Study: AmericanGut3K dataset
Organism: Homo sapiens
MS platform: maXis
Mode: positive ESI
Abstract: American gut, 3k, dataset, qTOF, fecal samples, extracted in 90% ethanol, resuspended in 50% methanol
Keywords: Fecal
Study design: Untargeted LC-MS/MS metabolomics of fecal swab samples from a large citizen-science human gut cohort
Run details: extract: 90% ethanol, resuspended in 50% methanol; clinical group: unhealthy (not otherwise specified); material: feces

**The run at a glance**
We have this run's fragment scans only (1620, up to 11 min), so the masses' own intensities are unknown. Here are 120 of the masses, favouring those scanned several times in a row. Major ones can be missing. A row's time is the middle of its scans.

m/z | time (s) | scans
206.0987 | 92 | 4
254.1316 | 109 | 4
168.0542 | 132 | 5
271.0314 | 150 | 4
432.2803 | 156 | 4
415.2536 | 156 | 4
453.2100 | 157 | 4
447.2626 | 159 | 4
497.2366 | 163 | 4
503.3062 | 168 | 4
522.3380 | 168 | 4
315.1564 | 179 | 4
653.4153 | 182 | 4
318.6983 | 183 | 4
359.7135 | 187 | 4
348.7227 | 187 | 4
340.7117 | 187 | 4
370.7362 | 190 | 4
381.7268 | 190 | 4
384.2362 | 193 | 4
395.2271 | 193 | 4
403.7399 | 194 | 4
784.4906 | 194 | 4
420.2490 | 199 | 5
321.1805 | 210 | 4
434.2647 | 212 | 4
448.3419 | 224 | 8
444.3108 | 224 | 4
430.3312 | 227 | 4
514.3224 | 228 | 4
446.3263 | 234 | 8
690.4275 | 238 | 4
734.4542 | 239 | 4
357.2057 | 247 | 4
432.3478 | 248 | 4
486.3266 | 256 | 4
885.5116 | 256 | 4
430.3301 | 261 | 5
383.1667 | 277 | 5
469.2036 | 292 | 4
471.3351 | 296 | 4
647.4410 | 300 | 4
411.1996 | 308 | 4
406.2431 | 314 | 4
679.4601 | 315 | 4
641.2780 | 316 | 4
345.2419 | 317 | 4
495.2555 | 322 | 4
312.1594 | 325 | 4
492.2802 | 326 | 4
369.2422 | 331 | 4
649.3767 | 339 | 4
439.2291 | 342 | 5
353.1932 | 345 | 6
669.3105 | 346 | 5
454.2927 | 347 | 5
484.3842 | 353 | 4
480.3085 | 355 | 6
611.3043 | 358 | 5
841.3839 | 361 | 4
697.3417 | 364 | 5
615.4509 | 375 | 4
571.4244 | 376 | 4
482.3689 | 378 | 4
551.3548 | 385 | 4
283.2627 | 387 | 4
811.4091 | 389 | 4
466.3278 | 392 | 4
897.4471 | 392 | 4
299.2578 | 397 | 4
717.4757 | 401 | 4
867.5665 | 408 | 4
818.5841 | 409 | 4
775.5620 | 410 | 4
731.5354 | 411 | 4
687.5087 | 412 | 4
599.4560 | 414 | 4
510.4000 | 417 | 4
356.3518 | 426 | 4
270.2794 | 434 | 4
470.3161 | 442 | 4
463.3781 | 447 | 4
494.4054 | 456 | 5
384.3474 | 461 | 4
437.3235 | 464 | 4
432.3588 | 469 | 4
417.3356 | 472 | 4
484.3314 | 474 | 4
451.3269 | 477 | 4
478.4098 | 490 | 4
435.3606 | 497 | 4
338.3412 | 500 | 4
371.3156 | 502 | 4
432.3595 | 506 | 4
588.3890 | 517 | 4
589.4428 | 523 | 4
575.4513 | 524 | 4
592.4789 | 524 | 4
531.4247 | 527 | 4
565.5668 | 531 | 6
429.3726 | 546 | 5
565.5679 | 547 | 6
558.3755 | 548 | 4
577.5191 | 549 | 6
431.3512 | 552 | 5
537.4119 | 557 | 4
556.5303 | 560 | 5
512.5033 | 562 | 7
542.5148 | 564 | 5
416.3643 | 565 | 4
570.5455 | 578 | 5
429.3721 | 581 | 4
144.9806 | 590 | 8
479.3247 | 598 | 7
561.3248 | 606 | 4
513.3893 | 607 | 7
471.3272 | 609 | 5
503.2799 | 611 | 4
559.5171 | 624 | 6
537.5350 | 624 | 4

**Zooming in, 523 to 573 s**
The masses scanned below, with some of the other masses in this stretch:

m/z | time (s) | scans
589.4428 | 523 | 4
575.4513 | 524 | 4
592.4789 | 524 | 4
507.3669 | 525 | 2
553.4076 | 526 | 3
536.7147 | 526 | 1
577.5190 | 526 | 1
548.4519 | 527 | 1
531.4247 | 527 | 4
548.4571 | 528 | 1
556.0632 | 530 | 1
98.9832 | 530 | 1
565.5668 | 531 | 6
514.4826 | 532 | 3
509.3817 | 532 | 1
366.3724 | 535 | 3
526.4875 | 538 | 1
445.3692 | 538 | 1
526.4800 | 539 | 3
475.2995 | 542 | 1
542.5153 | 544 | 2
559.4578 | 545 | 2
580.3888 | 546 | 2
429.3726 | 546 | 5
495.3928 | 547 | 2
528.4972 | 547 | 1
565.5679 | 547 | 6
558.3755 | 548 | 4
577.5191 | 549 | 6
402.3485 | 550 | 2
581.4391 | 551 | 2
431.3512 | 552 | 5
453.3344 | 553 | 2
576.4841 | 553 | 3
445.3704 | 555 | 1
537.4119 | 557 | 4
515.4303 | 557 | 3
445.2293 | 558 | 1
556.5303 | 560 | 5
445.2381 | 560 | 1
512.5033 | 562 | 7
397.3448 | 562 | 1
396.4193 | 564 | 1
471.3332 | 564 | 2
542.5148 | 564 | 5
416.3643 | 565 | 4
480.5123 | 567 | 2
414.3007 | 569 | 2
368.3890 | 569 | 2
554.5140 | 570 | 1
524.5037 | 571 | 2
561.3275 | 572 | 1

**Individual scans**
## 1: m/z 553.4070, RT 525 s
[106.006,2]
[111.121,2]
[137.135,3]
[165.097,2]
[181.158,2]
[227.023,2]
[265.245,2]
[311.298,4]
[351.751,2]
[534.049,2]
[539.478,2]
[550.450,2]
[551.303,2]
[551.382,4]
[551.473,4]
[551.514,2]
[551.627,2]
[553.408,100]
Ion formula probably C30H58NaO7+. This ion alone may not settle the call.

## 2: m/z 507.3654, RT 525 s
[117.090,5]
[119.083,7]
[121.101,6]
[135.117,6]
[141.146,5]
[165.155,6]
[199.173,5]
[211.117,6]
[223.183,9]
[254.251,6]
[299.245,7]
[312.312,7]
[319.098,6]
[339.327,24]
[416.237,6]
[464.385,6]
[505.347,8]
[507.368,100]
Ion formula probably C28H52NaO6+.

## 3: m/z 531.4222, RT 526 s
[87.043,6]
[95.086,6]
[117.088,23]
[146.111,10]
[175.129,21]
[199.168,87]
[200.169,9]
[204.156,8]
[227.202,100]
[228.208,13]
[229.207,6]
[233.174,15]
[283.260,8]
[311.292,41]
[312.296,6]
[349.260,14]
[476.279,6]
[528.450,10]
Ion formula probably C30H59O7+. A better scan would help confirm this. (p = 0.88).
Annotated peaks:
- m/z 87.043 C4H7O2+
- m/z 95.086 C7H11+
- m/z 199.168 C12H23O2+
- m/z 233.174 C12H25O4+
- m/z 311.292 C20H39O2+
- m/z 349.260 C18H37O6+

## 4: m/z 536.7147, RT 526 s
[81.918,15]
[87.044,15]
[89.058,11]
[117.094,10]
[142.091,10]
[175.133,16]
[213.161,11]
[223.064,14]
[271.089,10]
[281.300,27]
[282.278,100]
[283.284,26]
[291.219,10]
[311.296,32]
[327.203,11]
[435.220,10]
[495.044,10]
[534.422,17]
Small ions: 87.044 C4H7O2+. Formula: undetermined. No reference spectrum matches.

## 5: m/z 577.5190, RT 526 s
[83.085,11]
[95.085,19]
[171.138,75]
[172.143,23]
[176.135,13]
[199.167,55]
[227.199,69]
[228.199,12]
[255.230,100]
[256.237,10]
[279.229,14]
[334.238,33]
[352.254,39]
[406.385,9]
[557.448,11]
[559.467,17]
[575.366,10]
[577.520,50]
Ion formula probably C37H69O4+. (p = 0.60).
Annotated peaks:
- m/z 83.085 C6H11+
- m/z 95.085 C7H11+
- m/z 171.138 C10H19O2+
- m/z 227.199 C14H27O2+
- m/z 255.230 C16H31O2+
- m/z 577.520 C37H69O4+ (precursor)

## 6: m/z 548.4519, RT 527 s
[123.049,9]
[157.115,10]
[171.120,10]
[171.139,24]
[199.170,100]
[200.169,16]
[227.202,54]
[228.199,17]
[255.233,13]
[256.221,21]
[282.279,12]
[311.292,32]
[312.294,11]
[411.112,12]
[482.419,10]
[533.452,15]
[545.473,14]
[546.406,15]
Ion formula probably C30H62NO7+.

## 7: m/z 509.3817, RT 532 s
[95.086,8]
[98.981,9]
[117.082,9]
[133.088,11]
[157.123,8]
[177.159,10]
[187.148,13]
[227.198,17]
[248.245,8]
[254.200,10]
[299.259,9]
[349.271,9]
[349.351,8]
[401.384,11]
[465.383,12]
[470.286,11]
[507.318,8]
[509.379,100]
Ion formula probably C30H53O6+. A better scan would help confirm this.

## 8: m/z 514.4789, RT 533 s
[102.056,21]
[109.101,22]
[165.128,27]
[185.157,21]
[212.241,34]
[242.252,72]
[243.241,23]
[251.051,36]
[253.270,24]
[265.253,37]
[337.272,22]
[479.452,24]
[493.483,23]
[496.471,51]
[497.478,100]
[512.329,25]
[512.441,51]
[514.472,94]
Small ions: 165.128 C11H17O+, 109.101 C8H13+, 102.056 C4H8NO2+. Formula: undetermined. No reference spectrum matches.

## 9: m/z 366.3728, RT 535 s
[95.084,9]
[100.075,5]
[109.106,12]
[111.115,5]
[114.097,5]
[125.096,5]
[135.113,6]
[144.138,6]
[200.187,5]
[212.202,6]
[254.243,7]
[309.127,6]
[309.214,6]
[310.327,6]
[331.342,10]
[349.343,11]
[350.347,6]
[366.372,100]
Ion formula probably C24H48NO+.

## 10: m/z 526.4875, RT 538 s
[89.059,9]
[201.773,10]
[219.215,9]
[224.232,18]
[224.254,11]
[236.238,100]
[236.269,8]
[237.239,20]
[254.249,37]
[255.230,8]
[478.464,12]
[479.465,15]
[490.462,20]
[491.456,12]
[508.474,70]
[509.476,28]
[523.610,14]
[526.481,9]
Small ions: 89.059 C4H9O2+. Formula: undetermined. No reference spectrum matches.

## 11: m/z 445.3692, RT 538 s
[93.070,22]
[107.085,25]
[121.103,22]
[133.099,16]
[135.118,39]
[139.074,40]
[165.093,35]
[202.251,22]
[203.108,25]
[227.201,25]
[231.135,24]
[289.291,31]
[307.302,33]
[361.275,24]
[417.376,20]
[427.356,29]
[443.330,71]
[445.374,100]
Losses from the precursor: H2O to 427.356. Small ions: 107.085 C8H11+, 93.070 C7H9+. Formula: undetermined. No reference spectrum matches.

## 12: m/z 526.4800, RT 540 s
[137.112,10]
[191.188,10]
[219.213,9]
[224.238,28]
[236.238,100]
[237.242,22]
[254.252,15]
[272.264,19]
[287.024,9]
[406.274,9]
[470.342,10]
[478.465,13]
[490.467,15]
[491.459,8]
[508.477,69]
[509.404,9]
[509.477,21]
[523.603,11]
Composition C32H64NO4+; not identified further. A better scan would help confirm this.

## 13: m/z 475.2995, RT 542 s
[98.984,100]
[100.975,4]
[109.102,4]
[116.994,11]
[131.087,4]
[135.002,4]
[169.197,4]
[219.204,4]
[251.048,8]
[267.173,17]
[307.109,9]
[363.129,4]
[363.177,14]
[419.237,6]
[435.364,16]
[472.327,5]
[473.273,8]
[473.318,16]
Ion formula probably C28H44O4P+. A better scan would help confirm this. (p = 0.87).
Annotated peaks:
- m/z 98.984 H4O4P+
- m/z 267.173 C19H23O+
- m/z 307.109 C16H20O4P+
Candidates for C28H43O4P [M+H]+, with the chance of each:
- CC(C)(C)CC(C)(C)c1ccc(OP(=O)(O)Oc2ccc(C(C)(C)CC(C)(C)C)cc2)cc1: 12%
- bis(2,4-ditert-butylphenyl) hydrogen phosphate, CC(C)(C)c1ccc(OP(=O)(O)Oc2ccc(C(C)(C)C)cc2C(C)(C)C)c(C(C)(C)C)c1: 4%
- other: 84%

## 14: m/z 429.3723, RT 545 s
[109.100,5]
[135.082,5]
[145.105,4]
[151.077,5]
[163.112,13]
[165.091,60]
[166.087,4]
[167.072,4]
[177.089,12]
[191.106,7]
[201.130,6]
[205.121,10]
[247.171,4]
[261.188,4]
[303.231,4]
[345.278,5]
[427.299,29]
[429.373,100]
Composition C29H49O2+; not identified further. A better scan would help confirm this. (p = 0.97).
Annotated peaks:
- m/z 109.100 C8H13+
- m/z 163.112 C11H15O+
- m/z 165.091 C10H13O2+
- m/z 191.106 C12H15O2+
- m/z 205.121 C13H17O2+
- m/z 303.231 C20H31O2+
- m/z 345.278 C23H37O2+ loss of C6H12
- m/z 429.373 C29H49O2+ (precursor)

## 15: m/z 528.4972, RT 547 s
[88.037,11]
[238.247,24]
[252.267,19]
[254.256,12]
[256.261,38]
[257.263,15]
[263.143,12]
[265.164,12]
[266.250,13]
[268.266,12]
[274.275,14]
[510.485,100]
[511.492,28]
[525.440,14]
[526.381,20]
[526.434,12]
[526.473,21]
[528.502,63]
Losses from the precursor: H2O to 510.485. Formula candidates: C32H66NO4+ 0.95. The first would be C32H65NO4 as [M+H]+. Under C32H66NO4+: assigned product ions: 510.485 C32H64NO3+, 274.275 C16H36NO2+, 256.261 C16H34NO+, 252.267 C17H34N+. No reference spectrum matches.

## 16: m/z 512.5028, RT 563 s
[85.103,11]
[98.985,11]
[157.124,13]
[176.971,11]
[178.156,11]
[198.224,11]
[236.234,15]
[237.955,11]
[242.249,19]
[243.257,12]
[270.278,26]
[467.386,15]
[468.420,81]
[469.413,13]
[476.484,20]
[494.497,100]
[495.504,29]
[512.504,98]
Ion formula probably C32H66NO3+. A better scan would help confirm this.

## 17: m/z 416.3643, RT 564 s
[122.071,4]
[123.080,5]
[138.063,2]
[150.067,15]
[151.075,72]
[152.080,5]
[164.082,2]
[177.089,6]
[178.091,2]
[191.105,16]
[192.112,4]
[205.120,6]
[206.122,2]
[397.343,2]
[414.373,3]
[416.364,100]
Small ions: 123.080 C8H11O+, 122.071 C6H8N3+. Formula: undetermined. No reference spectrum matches.

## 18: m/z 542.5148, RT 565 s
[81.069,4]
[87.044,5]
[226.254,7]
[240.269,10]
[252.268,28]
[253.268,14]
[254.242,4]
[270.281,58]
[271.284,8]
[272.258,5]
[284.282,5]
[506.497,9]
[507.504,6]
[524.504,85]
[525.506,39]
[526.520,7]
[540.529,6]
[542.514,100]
Likely formula C33H67NO4 ([M+H]+, ion C33H68NO4+). A better scan would help confirm this. (p = 0.78).
Annotated peaks:
- m/z 81.069 C6H9+
- m/z 87.044 C4H7O2+
- m/z 226.254 C15H32N+
- m/z 240.269 C16H34N+
- m/z 252.268 C17H34N+
- m/z 272.258 C16H34NO2+
- m/z 524.504 C33H66NO3+ loss of H2O
- m/z 542.514 C33H68NO4+ (precursor)

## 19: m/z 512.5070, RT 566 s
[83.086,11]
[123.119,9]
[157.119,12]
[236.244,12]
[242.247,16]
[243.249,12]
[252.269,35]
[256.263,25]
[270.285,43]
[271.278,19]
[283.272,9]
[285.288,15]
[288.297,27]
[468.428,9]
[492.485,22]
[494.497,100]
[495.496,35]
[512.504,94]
Composition C32H66NO3+; not identified further. A better scan would help confirm this.

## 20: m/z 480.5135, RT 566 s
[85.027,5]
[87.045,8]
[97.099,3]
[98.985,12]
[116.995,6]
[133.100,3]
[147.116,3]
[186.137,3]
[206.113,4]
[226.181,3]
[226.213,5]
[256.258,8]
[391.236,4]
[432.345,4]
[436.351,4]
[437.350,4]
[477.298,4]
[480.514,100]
Ion formula probably C32H66NO+. A better scan would help confirm this.

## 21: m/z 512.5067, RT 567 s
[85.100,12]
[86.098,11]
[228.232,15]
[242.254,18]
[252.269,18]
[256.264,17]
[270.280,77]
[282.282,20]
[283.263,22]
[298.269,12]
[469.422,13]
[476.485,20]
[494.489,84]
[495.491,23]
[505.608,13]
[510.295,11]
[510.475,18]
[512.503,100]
Composition C32H66NO3+; not identified further. A better scan would help confirm this.

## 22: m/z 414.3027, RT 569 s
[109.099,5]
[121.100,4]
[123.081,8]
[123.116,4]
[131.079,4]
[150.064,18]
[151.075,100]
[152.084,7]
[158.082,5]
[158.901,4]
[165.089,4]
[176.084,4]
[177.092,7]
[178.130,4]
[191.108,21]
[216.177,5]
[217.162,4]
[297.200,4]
Composition C26H40NO3+; not identified further. A better scan would help confirm this. (p = 0.97).
Annotated peaks:
- m/z 123.081 C8H11O+
- m/z 151.075 C9H11O2+

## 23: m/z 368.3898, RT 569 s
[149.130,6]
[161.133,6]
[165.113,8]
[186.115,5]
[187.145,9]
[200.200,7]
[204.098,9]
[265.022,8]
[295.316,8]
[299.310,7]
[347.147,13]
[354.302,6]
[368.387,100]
Ion formula probably C24H50NO+. A better scan would help confirm this.

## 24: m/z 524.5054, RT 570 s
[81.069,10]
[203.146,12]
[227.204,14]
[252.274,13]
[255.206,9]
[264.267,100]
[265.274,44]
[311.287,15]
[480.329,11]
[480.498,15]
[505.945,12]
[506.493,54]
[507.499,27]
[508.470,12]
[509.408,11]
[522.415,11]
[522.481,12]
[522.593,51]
Likely formula C33H65NO3 ([M+H]+, ion C33H66NO3+). (p = 0.95). Class: Sphingolipids.
Annotated peaks:
- m/z 81.069 C6H9+
- m/z 264.267 C18H34N+
- m/z 506.493 C33H64NO2+ loss of H2O
- m/z 508.470 C32H62NO3+ loss of CH4

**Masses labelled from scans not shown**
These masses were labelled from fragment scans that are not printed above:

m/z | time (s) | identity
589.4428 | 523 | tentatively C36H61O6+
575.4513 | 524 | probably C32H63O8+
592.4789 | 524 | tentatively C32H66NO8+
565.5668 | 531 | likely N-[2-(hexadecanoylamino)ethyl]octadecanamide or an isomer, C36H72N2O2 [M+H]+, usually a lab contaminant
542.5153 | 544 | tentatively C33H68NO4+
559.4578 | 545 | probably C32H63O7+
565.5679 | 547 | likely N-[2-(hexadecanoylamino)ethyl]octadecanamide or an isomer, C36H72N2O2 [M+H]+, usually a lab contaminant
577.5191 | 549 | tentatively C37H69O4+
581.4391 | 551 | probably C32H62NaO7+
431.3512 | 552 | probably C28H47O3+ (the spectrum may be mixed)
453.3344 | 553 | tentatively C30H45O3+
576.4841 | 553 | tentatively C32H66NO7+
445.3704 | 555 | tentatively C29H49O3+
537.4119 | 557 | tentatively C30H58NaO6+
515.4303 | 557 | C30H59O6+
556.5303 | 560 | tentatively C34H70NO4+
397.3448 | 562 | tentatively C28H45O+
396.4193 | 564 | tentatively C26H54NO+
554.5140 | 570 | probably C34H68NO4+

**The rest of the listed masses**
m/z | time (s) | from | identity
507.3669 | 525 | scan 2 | tentatively C28H52NaO6+
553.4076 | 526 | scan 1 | tentatively C30H58NaO7+
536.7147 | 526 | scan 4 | unknown
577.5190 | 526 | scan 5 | tentatively C37H69O4+
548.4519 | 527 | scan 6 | tentatively C30H62NO7+
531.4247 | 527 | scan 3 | tentatively C30H59O7+
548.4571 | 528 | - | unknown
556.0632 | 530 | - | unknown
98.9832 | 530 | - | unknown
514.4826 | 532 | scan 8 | unknown
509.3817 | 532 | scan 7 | tentatively C30H53O6+
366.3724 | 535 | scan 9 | tentatively C24H48NO+
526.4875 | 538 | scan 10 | unknown
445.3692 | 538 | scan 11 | unknown
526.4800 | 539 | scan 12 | probably C32H64NO4+
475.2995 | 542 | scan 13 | tentatively C28H44O4P+
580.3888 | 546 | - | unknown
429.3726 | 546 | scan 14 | probably C29H49O2+
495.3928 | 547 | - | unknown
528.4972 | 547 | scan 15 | unknown
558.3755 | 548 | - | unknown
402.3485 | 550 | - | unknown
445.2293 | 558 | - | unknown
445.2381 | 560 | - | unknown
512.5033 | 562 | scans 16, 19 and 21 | tentatively C32H66NO3+
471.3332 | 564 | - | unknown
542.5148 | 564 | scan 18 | probably C33H67NO4 [M+H]+
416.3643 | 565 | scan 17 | unknown
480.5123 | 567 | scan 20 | tentatively C32H66NO+
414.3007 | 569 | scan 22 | probably C26H40NO3+
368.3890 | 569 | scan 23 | tentatively C24H50NO+
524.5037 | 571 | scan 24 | probably C33H65NO3 [M+H]+
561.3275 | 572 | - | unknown